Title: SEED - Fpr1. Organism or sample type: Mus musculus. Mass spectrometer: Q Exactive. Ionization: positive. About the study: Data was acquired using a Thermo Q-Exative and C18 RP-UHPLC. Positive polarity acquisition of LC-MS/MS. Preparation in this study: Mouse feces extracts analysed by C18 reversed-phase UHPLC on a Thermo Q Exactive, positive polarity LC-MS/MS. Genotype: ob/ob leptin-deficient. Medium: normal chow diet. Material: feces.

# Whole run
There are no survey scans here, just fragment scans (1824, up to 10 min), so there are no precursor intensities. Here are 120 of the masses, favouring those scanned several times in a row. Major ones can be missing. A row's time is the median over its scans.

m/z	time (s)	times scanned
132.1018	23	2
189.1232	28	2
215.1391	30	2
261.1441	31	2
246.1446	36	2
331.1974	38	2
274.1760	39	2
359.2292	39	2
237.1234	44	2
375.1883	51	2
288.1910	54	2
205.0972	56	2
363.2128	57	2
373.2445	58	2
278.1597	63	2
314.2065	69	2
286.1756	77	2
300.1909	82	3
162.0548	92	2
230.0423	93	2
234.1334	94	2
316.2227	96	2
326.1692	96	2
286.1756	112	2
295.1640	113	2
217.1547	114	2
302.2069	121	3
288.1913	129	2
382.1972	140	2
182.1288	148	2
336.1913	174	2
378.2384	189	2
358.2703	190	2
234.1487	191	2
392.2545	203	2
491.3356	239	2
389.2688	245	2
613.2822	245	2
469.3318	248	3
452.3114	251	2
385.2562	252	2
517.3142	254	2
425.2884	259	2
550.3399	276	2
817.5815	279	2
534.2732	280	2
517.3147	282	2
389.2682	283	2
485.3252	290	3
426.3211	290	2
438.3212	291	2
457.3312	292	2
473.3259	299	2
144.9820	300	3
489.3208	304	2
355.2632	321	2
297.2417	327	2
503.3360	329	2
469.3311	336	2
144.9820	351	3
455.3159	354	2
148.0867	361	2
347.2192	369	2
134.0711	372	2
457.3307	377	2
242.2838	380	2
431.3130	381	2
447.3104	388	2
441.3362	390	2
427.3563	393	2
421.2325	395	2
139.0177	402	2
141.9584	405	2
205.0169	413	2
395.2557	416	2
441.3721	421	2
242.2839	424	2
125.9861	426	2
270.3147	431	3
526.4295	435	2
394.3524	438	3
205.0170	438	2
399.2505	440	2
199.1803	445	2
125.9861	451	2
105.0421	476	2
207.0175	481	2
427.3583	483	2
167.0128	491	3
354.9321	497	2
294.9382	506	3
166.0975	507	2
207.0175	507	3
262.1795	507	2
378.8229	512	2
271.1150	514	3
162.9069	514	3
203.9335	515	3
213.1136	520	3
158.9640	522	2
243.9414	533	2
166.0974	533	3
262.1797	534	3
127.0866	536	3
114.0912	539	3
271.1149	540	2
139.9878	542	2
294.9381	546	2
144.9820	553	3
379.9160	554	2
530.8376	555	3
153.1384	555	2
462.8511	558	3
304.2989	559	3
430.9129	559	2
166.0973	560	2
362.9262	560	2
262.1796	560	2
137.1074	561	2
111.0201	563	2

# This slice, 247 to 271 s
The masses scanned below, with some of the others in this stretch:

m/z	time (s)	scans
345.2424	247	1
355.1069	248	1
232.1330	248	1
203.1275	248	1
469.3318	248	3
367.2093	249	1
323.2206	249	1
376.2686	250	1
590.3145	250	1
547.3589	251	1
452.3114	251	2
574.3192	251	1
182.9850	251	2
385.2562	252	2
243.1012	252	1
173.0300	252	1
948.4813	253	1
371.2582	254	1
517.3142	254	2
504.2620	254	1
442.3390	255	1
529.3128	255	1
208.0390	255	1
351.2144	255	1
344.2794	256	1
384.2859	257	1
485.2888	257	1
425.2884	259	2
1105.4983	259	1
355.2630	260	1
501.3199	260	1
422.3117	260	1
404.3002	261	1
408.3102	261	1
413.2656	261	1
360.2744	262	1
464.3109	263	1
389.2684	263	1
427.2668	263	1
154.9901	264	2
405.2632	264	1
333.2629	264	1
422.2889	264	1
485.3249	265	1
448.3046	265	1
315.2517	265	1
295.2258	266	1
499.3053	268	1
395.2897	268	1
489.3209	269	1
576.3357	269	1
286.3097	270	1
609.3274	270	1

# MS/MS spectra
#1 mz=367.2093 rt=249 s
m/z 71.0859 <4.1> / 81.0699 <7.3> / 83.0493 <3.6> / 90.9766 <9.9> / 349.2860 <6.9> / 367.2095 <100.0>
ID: Ion formula probably C18H32NaO6+.

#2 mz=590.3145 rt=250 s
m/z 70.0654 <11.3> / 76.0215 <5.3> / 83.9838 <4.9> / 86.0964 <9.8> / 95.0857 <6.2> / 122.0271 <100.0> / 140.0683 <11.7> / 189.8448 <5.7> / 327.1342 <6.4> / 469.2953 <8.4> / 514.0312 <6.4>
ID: Fragments with one fitting formula: 95.0857 C7H11+, 86.0964 C5H12N+, 70.0654 C4H8N+. Formula candidates: C32H48NO7S+, score 0.19. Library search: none.

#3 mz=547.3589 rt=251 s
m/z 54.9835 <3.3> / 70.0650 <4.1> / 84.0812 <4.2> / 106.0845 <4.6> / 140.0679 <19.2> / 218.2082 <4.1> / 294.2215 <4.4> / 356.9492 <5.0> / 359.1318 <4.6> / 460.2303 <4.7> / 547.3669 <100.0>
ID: Fragments with one fitting formula: 84.0812 C5H10N+, 70.0650 C4H8N+. Commonly read as 84.0812 (lysine or pipecolate immonium), 70.0650 (proline immonium), though other structures fit. No confident formula. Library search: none.

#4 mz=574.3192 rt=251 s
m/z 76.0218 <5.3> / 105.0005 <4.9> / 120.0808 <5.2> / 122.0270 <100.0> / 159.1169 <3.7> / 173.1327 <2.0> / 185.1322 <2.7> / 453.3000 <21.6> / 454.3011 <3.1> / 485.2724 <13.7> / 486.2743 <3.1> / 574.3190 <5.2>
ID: Formula candidates: C32H48NO6S+, score 0.81. Under C32H48NO6S+: fragments: 485.2724 C29H41O4S+, 453.3000 C29H41O4+, 122.0270 C3H8NO2S+, 120.0808 C8H10N+, 105.0005 C3H5O2S+, 76.0218 C2H6NS+. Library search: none.

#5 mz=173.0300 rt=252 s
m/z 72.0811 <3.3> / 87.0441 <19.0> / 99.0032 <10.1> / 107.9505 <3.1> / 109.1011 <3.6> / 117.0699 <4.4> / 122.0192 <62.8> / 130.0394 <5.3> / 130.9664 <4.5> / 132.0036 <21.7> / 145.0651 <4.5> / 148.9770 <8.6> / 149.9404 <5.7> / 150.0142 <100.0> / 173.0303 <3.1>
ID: Reads as inorganic or metal-containing ion. A better scan would help confirm this. Estimated probability 0.78.

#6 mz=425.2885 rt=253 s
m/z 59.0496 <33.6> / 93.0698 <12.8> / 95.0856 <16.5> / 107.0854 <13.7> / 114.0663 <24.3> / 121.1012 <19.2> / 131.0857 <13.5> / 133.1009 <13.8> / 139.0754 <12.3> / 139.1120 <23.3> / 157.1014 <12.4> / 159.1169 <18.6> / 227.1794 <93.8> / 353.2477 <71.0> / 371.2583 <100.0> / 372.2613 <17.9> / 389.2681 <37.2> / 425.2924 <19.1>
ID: Ion formula C24H41O6+; adduct and structure open. Estimated probability 1.00.
Peaks:
59.0496: C3H7O+
93.0698: C7H9+
95.0856: C7H11+
107.0854: C8H11+
121.1012: C9H13+
131.0857: C10H11+
133.1009: C10H13+
139.0754: C8H11O2+
139.1120: C9H15O+
157.1014: C12H13+
159.1169: C12H15+
227.1794: C17H23+
353.2477: C24H33O2+
371.2583: C24H35O3+ loss of 3 H2O
389.2681: C24H37O4+ loss of 2 H2O
425.2924: C24H41O6+ precursor

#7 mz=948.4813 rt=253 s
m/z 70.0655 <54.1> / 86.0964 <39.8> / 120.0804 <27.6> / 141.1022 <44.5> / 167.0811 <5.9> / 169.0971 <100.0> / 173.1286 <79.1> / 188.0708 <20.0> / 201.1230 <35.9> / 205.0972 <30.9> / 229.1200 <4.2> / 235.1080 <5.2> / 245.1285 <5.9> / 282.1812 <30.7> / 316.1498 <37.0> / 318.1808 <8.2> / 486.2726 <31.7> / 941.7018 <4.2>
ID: Likely formula C47H65N9O12 ([M+H]+, ion C47H66N9O12+). Estimated probability 0.87.
Peaks:
70.0655: C4H8N+
86.0964: C5H12N+
120.0804: C8H10N+
141.1022: C7H13N2O+
167.0811: C8H11N2O2+
169.0971: C8H13N2O2+
173.1286: C8H17N2O2+
188.0708: C11H10NO2+
201.1230: C9H17N2O3+
205.0972: C11H13N2O2+
229.1200: C11H13N6+
235.1080: C12H15N2O3+
245.1285: C14H17N2O2+
282.1812: C14H24N3O3+
316.1498: C13H22N3O6+
318.1808: C17H24N3O3+

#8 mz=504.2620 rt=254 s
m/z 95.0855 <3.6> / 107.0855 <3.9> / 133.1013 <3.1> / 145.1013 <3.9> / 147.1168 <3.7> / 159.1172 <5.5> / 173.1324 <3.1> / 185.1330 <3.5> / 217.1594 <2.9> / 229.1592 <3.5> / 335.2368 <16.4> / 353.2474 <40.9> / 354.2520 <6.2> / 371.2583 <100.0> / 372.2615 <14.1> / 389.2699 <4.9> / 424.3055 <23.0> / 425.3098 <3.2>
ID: Ion formula probably C24H42NO8S+.

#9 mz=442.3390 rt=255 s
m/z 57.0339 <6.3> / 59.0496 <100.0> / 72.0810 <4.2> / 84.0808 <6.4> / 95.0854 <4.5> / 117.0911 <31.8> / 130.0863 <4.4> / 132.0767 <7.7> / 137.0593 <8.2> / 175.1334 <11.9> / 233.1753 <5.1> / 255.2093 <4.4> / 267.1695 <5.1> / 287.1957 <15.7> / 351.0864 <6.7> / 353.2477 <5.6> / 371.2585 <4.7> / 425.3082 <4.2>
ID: Likely PPG (7), CC(O)COC(C)COC(C)COC(C)COC(C)COC(C)COC(C)CO (C21H44O8, [M+NH4]+). Estimated probability 0.85.
Peaks:
57.0339: C3H5O+
59.0496: C3H7O+
95.0854: C7H11+
117.0911: C6H13O2+
137.0593: C8H9O2+
175.1334: C9H19O3+
233.1753: C12H25O4+
Structure candidates for C21H44O8 [M+NH4]+, most likely first:
PPG (7), CC(O)COC(C)COC(C)COC(C)COC(C)COC(C)COC(C)CO (85%)
other (15%)

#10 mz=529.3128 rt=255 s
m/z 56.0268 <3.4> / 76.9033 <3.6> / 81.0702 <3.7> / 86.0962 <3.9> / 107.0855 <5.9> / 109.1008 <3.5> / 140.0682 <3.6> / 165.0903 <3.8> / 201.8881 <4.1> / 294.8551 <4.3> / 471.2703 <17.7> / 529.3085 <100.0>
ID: Fragments with one fitting formula: 109.1008 C8H13+, 107.0855 C8H11+, 86.0962 C5H12N+, 81.0702 C6H9+. Commonly read as 86.0962 (leucine or isoleucine immonium), though other structures fit. No confident formula. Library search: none.

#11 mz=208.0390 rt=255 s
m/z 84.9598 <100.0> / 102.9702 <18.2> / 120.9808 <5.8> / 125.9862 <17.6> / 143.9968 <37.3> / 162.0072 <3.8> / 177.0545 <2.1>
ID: Probably not a sample metabolite as such: calcium adduct ion, CaC7H10N3O2+. Estimated probability 0.80.

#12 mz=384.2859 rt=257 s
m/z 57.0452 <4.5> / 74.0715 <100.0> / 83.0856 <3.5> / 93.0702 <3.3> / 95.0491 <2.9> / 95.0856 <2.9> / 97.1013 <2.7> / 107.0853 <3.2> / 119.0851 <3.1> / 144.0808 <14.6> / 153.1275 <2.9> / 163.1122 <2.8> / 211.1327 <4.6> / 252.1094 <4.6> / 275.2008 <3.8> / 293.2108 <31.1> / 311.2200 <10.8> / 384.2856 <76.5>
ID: Ion formula probably C20H38N3O4+. Estimated probability 0.50.
Peaks:
57.0452: C2H5N2+
144.0808: C10H10N+
211.1327: C12H19O3+ loss of C8H19N3O
293.2108: C18H29O3+ loss of C2H9N3O
311.2200: C16H29N3O3+•
384.2856: C20H38N3O4+ precursor

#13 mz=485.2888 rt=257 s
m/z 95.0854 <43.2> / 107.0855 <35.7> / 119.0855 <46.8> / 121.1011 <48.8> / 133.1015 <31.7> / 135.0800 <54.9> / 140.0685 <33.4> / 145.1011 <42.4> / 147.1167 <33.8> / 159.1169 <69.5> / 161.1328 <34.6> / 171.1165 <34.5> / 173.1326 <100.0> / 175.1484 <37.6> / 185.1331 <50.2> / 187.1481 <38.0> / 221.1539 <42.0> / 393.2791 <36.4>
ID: Ion formula C29H41O6+; adduct and structure open. Estimated probability 0.98.
Peaks:
95.0854: C7H11+
107.0855: C8H11+
119.0855: C9H11+
121.1011: C9H13+
133.1015: C10H13+
135.0800: C9H11O+
145.1011: C11H13+
147.1167: C11H15+
159.1169: C12H15+
161.1328: C12H17+
171.1165: C13H15+
173.1326: C13H17+
175.1484: C13H19+
185.1331: C14H17+
187.1481: C14H19+
221.1539: C14H21O2+
393.2791: C27H37O2+ loss of C2H4O4

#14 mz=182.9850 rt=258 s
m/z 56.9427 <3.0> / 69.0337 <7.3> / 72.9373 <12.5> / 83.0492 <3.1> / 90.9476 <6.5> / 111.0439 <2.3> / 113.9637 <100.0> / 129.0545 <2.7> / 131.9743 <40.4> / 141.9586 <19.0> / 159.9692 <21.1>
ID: Reads as inorganic or metal-containing ion. Estimated probability 0.80.

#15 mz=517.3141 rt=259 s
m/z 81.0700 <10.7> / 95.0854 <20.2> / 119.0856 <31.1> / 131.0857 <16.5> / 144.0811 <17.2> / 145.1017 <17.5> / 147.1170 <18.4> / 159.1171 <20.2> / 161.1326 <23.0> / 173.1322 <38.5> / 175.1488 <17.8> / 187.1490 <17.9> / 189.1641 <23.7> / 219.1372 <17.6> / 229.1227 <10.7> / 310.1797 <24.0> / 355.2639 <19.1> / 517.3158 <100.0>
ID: Likely formula C30H44O7 ([M+H]+, ion C30H45O7+). Estimated probability 0.90.
Peaks:
81.0700: C6H9+
95.0854: C7H11+
119.0856: C9H11+
131.0857: C10H11+
145.1017: C11H13+
147.1170: C11H15+
159.1171: C12H15+
161.1326: C12H17+
173.1322: C13H17+
175.1488: C13H19+
187.1490: C14H19+
189.1641: C14H21+
219.1372: C14H19O2+
229.1227: C15H17O2+
355.2639: C24H35O2+ loss of C6H10O5
517.3158: C30H45O7+ precursor

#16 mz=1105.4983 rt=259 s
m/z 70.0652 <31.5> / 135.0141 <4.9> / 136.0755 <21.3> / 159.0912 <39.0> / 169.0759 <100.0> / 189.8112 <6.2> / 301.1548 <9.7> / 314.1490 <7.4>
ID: Fragments with one fitting formula: 159.0912 C10H11N2+, 70.0652 C4H8N+. Commonly read as 159.0912 (tryptophan immonium), 70.0652 (proline immonium), though other structures fit. No confident formula. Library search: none.

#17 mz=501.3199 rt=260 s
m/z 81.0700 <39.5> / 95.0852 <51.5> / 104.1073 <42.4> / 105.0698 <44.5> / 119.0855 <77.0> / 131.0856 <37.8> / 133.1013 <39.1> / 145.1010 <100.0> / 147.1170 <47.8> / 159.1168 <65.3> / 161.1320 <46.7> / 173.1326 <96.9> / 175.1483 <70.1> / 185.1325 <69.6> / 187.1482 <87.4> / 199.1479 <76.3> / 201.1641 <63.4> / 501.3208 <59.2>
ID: Likely formula C30H44O6 ([M+H]+, ion C30H45O6+). Estimated probability 0.81.
Peaks:
81.0700: C6H9+
95.0852: C7H11+
105.0698: C8H9+
119.0855: C9H11+
131.0856: C10H11+
133.1013: C10H13+
145.1010: C11H13+
147.1170: C11H15+
159.1168: C12H15+
161.1320: C12H17+
173.1326: C13H17+
175.1483: C13H19+
185.1325: C14H17+
187.1482: C14H19+
199.1479: C15H19+
201.1641: C15H21+
501.3208: C30H45O6+ precursor

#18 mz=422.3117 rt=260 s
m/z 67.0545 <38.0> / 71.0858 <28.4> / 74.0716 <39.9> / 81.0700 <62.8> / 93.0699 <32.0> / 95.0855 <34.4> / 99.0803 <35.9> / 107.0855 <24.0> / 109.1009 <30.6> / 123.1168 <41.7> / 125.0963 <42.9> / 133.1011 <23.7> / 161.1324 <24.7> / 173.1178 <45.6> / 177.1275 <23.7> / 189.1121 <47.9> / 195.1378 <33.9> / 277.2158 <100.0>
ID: Probably MG 18:1;O3, C21H40O7, as [M+NH4]+. Estimated probability 0.83.
Peaks:
67.0545: C5H7+
71.0858: C5H11+
81.0700: C6H9+
93.0699: C7H9+
95.0855: C7H11+
99.0803: C6H11O+
107.0855: C8H11+
109.1009: C8H13+
123.1168: C9H15+
125.0963: C8H13O+
133.1011: C10H13+
161.1324: C12H17+
173.1178: C9H17O3+
177.1275: C12H17O+
189.1121: C9H17O4+
195.1378: C12H19O2+
277.2158: C18H29O2+

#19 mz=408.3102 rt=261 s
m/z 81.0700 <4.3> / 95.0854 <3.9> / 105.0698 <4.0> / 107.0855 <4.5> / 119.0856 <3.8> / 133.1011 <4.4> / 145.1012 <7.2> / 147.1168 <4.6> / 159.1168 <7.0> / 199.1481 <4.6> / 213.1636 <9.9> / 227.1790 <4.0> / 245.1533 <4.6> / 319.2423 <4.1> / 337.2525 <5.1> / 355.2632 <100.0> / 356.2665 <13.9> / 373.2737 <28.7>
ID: [M+NH4]+ of C24H38O4; a weak lead is 7alpha-hydroxy-3-oxo-5beta-cholan-24-oate, CC(CCC(=O)O)C1CCC2C3C(O)CC4CC(=O)CCC4(C)C3CCC12C or something close to it. Estimated probability 0.69. Class: Steroids and steroid derivatives.
Peaks:
81.0700: C6H9+
105.0698: C8H9+
107.0855: C8H11+
133.1011: C10H13+
145.1012: C11H13+
147.1168: C11H15+
159.1168: C12H15+
199.1481: C15H19+
213.1636: C16H21+
319.2423: C24H31+
337.2525: C24H33O+
355.2632: C24H35O2+ loss of 2 H2O + NH3
373.2737: C24H37O3+ loss of H2O + NH3

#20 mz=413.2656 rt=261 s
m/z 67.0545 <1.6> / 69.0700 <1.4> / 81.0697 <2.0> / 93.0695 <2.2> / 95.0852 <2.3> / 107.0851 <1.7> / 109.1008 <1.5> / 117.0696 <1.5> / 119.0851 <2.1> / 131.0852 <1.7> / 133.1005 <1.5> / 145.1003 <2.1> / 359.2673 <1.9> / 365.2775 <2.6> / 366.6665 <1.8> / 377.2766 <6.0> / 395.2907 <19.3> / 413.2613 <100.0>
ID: Comes out with scan 19, and the two masses fit one molecule, C24H38O4, as [M+NH4]+ there and [M+Na]+ here. From this scan alone: Fragments with one fitting formula: 133.1005 C10H13+, 131.0852 C10H11+, 119.0851 C9H11+, 117.0696 C9H9+, 109.1008 C8H13+, 107.0851 C8H11+, 95.0852 C7H11+, 93.0695 C7H9+, 81.0697 C6H9+, 69.0700 C5H9+, 67.0545 C5H7+. No confident formula. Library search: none.

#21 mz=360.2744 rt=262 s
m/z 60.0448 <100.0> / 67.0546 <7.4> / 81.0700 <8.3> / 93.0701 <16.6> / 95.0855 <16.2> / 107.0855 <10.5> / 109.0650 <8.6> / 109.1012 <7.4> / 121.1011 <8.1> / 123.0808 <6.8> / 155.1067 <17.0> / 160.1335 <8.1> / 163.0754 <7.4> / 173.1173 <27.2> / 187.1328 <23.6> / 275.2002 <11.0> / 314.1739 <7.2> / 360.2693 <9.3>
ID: Likely formula C19H37NO5 ([M+H]+, ion C19H38NO5+). Estimated probability 0.77.
Peaks:
60.0448: C2H6NO+
67.0546: C5H7+
81.0700: C6H9+
93.0701: C7H9+
95.0855: C7H11+
107.0855: C8H11+
109.0650: C7H9O+
109.1012: C8H13+
121.1011: C9H13+
123.0808: C8H11O+
155.1067: C9H15O2+
160.1335: C8H18NO2+
163.0754: C10H11O2+
173.1173: C9H17O3+ loss of C10H21NO2
187.1328: C10H19O3+ loss of C9H19NO2
275.2002: C18H27O2+

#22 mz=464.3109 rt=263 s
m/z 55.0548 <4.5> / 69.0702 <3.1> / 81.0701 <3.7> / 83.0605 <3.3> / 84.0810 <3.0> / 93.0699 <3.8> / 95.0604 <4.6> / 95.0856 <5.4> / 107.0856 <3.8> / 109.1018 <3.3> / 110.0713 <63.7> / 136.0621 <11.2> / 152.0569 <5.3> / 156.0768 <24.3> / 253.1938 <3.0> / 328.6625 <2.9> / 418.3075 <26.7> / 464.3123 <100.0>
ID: Ion formula C25H42N3O5+; adduct and structure open. Estimated probability 0.98.
Peaks:
55.0548: C4H7+
69.0702: C5H9+
81.0701: C6H9+
83.0605: C4H7N2+
84.0810: C5H10N+
93.0699: C7H9+
95.0604: C5H7N2+
95.0856: C7H11+
107.0856: C8H11+
109.1018: C8H13+
110.0713: C5H8N3+
156.0768: C6H10N3O2+
418.3075: C24H40N3O3+ loss of CH2O2
464.3123: C25H42N3O5+ precursor

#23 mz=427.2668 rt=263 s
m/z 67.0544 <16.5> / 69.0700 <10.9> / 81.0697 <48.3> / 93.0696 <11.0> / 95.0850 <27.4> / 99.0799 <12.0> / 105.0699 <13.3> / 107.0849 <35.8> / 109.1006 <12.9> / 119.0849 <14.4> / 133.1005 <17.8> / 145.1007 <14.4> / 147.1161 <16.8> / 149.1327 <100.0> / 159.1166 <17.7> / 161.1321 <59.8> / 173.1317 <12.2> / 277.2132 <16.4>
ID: Appears at about the same time as scan 18, and together they fit one molecule, C21H40O7, as [M+NH4]+ there and [M+Na]+ here. Probably MG 18:1;O3, C21H40O7, as [M+Na]+. This ion alone may not settle the call. Estimated probability 0.77.
Peaks:
67.0544: C5H7+
69.0700: C5H9+
81.0697: C6H9+
93.0696: C7H9+
95.0850: C7H11+
99.0799: C6H11O+
105.0699: C8H9+
107.0849: C8H11+
109.1006: C8H13+
119.0849: C9H11+
133.1005: C10H13+
145.1007: C11H13+
147.1161: C11H15+
149.1327: C11H17+
159.1166: C12H15+
161.1321: C12H17+
173.1317: C13H17+
277.2132: C16H30NaO2+ loss of C5H10O5

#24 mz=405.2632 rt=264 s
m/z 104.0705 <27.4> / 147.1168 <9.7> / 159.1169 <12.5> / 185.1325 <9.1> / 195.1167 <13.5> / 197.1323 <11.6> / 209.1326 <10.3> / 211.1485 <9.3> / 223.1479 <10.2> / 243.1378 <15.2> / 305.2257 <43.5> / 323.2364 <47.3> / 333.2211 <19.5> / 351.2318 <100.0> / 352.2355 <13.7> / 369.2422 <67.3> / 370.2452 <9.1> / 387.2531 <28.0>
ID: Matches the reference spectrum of 3a-7,12-diketo-cholanic-acid. Formula C24H36O5, ion [M+H]+, structure C(C)(CCC(=O)O)C1CCC2C3C(=O)CC4CC(O)CCC4(C)C3CC(=O)C12C.
Peaks:
147.1168: C11H15+
159.1169: C12H15+
185.1325: C14H17+
195.1167: C15H15+
197.1323: C15H17+
209.1326: C16H17+
211.1485: C16H19+ loss of C8H18O5
243.1378: C16H19O2+ loss of C8H18O3
305.2257: C23H29+
323.2364: C23H31O+
333.2211: C24H29O+
351.2318: C24H31O2+ loss of 3 H2O
369.2422: C24H33O3+ loss of 2 H2O
387.2531: C24H35O4+ loss of H2O

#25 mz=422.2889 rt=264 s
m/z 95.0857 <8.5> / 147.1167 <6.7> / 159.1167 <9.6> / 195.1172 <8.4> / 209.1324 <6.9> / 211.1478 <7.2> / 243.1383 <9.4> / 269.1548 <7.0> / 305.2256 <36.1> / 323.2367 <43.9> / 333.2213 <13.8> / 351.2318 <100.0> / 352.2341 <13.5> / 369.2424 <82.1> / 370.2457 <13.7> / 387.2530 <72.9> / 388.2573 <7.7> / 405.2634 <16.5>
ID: Comes out with scan 24, and the two masses fit one molecule, C24H36O5, as [M+H]+ there and [M+NH4]+ here. [M+NH4]+ of C24H36O5; a weak lead is 3a-7,12-diketo-cholanic-acid, CC(CCC(=O)O)C1CCC2C3C(=O)CC4CC(O)CCC4(C)C3CC(=O)C12C or something close to it. Estimated probability 0.65.
Peaks:
95.0857: C7H11+
147.1167: C11H15+
159.1167: C12H15+
195.1172: C15H15+
209.1324: C16H17+
211.1478: C16H19+
305.2256: C23H29+
323.2367: C23H31O+
333.2213: C24H29O+
351.2318: C24H31O2+
369.2424: C24H33O3+ loss of 2 H2O + NH3
387.2530: C24H35O4+ loss of H2O + NH3
405.2634: C24H37O5+ loss of NH3
Structure candidates for C24H36O5 [M+NH4]+, most likely first:
3a-7,12-diketo-cholanic-acid, CC(CCC(=O)O)C1CCC2C3C(=O)CC4CC(O)CCC4(C)C3CC(=O)C12C (30%)
3alpha-Hydroxy-1,7-dioxo-5beta-cholan-24-oic Acid, CC(CCC(=O)O)C1CCC2C3C(=O)CC4CC(O)CC(=O)C4(C)C3CCC12C (5%)
CC(CCC(=O)O)C1CCC2C3CC(=O)C4CC(=O)CCC4(C)C3CC(O)C12C (3%)
other (62%)

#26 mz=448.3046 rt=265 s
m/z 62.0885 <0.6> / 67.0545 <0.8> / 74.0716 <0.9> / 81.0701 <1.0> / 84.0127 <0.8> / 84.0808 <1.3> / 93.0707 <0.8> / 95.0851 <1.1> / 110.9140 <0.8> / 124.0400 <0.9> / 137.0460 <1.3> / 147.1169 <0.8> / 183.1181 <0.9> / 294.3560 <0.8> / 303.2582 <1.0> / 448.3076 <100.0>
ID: Ion formula probably C26H42NO5+.

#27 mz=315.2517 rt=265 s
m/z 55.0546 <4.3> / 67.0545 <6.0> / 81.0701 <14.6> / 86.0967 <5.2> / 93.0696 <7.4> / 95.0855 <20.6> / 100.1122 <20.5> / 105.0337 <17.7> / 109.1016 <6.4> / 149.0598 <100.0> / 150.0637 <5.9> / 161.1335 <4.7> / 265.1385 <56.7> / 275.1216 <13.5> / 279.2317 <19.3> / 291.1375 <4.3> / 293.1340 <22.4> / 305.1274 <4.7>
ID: Ion formula probably C18H35O4+.

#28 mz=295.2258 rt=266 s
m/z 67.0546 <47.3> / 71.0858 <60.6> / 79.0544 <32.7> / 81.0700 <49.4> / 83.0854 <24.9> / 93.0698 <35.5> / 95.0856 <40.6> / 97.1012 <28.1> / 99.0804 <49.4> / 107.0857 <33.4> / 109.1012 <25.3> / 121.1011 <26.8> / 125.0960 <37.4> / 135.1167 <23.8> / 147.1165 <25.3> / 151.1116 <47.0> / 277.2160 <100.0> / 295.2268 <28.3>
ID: Likely formula C18H30O3 ([M+H]+, ion C18H31O3+). Estimated probability 0.96.
Peaks:
67.0546: C5H7+
71.0858: C5H11+
79.0544: C6H7+
81.0700: C6H9+
83.0854: C6H11+
93.0698: C7H9+
95.0856: C7H11+
97.1012: C7H13+ loss of C11H18O3
99.0804: C6H11O+ loss of C12H20O2
107.0857: C8H11+ loss of C10H20O3
109.1012: C8H13+ loss of C10H18O3
121.1011: C9H13+ loss of C9H18O3
125.0960: C8H13O+ loss of C10H18O2
135.1167: C10H15+ loss of C8H16O3
147.1165: C11H15+ loss of C7H16O3
151.1116: C10H15O+ loss of C8H16O2
277.2160: C18H29O2+ loss of H2O
295.2268: C18H31O3+ precursor

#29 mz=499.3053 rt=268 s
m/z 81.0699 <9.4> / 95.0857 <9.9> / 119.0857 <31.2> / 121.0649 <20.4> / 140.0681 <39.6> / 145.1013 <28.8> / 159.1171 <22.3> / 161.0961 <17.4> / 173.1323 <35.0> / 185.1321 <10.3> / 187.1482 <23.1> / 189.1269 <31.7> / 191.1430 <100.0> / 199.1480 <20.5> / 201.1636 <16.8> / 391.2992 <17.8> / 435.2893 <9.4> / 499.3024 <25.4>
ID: Likely formula C30H42O6 ([M+H]+, ion C30H43O6+). Estimated probability 0.87.
Peaks:
81.0699: C6H9+
95.0857: C7H11+
119.0857: C9H11+
121.0649: C8H9O+
145.1013: C11H13+
159.1171: C12H15+
161.0961: C11H13O+
173.1323: C13H17+
185.1321: C14H17+
187.1482: C14H19+
189.1269: C13H17O+
191.1430: C13H19O+
199.1480: C15H19+
201.1636: C15H21+
391.2992: C28H39O+ loss of C2H4O5
435.2893: C29H39O3+ loss of CH2O2 + H2O
499.3024: C30H43O6+ precursor

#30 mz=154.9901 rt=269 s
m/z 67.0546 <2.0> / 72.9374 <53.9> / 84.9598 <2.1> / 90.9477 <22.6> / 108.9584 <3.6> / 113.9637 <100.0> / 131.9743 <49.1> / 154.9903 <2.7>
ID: Reads as inorganic or metal-containing ion. Estimated probability 0.80.

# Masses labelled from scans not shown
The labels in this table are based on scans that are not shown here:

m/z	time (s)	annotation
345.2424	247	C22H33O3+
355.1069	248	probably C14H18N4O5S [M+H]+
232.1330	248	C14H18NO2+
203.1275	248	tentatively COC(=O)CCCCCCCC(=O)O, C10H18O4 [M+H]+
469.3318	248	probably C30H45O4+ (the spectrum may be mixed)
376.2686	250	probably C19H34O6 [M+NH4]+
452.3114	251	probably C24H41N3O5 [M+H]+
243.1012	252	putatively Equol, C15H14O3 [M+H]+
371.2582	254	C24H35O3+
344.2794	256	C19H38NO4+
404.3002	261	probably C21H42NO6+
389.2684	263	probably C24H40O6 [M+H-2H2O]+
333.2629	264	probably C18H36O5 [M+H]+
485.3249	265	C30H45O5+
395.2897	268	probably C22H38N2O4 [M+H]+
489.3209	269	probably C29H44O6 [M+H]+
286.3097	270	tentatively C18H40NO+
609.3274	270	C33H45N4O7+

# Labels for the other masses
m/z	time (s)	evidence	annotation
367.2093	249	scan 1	tentatively C18H32NaO6+
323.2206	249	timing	probably [M+H-2H2O]+ of the molecule that gives 376.2686 (C19H34O6)
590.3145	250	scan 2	unassigned
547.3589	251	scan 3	unassigned
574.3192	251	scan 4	unassigned
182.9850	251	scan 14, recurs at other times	probably an inorganic or metal-containing ion (perhaps background, or a peak's tail)
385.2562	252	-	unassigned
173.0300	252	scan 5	probably an inorganic or metal-containing ion
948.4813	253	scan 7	probably C47H65N9O12 [M+H]+
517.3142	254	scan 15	probably C30H44O7 [M+H]+
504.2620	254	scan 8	tentatively C24H42NO8S+
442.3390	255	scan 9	likely PPG (7), C21H44O8 [M+NH4]+, usually a lab contaminant
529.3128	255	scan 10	unassigned
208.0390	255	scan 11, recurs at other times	probably a calcium adduct ion (perhaps background, or a peak's tail)
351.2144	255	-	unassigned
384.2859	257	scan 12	tentatively C20H38N3O4+
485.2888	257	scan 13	C29H41O6+
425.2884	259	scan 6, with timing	probably [M+H]+ of the molecule that gives 389.2684 (C24H40O6)
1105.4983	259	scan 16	unassigned
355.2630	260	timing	probably [M+H-2H2O]+ of the molecule that gives 408.3102 (tentatively 7alpha-hydroxy-3-oxo-5beta-cholan-24-oate or an isomer)
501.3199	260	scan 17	probably C30H44O6 [M+H]+
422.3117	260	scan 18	likely MG 18:1;O3, C21H40O7 [M+NH4]+
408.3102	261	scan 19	tentatively 7alpha-hydroxy-3-oxo-5beta-cholan-24-oate or an isomer, C24H38O4 [M+NH4]+
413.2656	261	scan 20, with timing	probably [M+Na]+ of the molecule that gives 408.3102 (tentatively 7alpha-hydroxy-3-oxo-5beta-cholan-24-oate or an isomer)
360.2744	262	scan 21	probably C19H37NO5 [M+H]+
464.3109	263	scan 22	C25H42N3O5+
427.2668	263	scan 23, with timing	probably [M+Na]+ of the molecule that gives 422.3117 (likely MG 18:1;O3)
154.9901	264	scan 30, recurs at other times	probably an inorganic or metal-containing ion (perhaps background, or a peak's tail)
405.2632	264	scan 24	putatively 3a-7,12-diketo-cholanic-acid, C24H36O5 [M+H]+
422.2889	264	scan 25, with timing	probably [M+NH4]+ of the molecule that gives 405.2632 (putatively 3a-7,12-diketo-cholanic-acid)
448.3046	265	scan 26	tentatively C26H42NO5+
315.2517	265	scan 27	tentatively C18H35O4+
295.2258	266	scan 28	probably C18H30O3 [M+H]+
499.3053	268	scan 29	probably C30H42O6 [M+H]+
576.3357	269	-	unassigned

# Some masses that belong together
- At 250 s, 2 masses probably come from one molecule, C19H34O6: 376.2686 [M+NH4]+ and 323.2206 [M+H-2H2O]+.
- At 260 s, 2 masses probably come from one molecule, likely MG 18:1;O3 (C21H40O7): 422.3117 [M+NH4]+ and 427.2668 [M+Na]+.
- At 261 s, 3 masses probably come from one molecule, tentatively 7alpha-hydroxy-3-oxo-5beta-cholan-24-oate or an isomer (C24H38O4): 408.3102 [M+NH4]+, 413.2656 [M+Na]+ and 355.2630 [M+H-2H2O]+.
- At 263 s, 2 masses probably come from one molecule, C24H40O6: 389.2684 [M+H-2H2O]+ and 425.2884 [M+H]+.
- At 264 s, 2 masses probably come from one molecule, putatively 3a-7,12-diketo-cholanic-acid (C24H36O5): 405.2632 [M+H]+ and 422.2889 [M+NH4]+.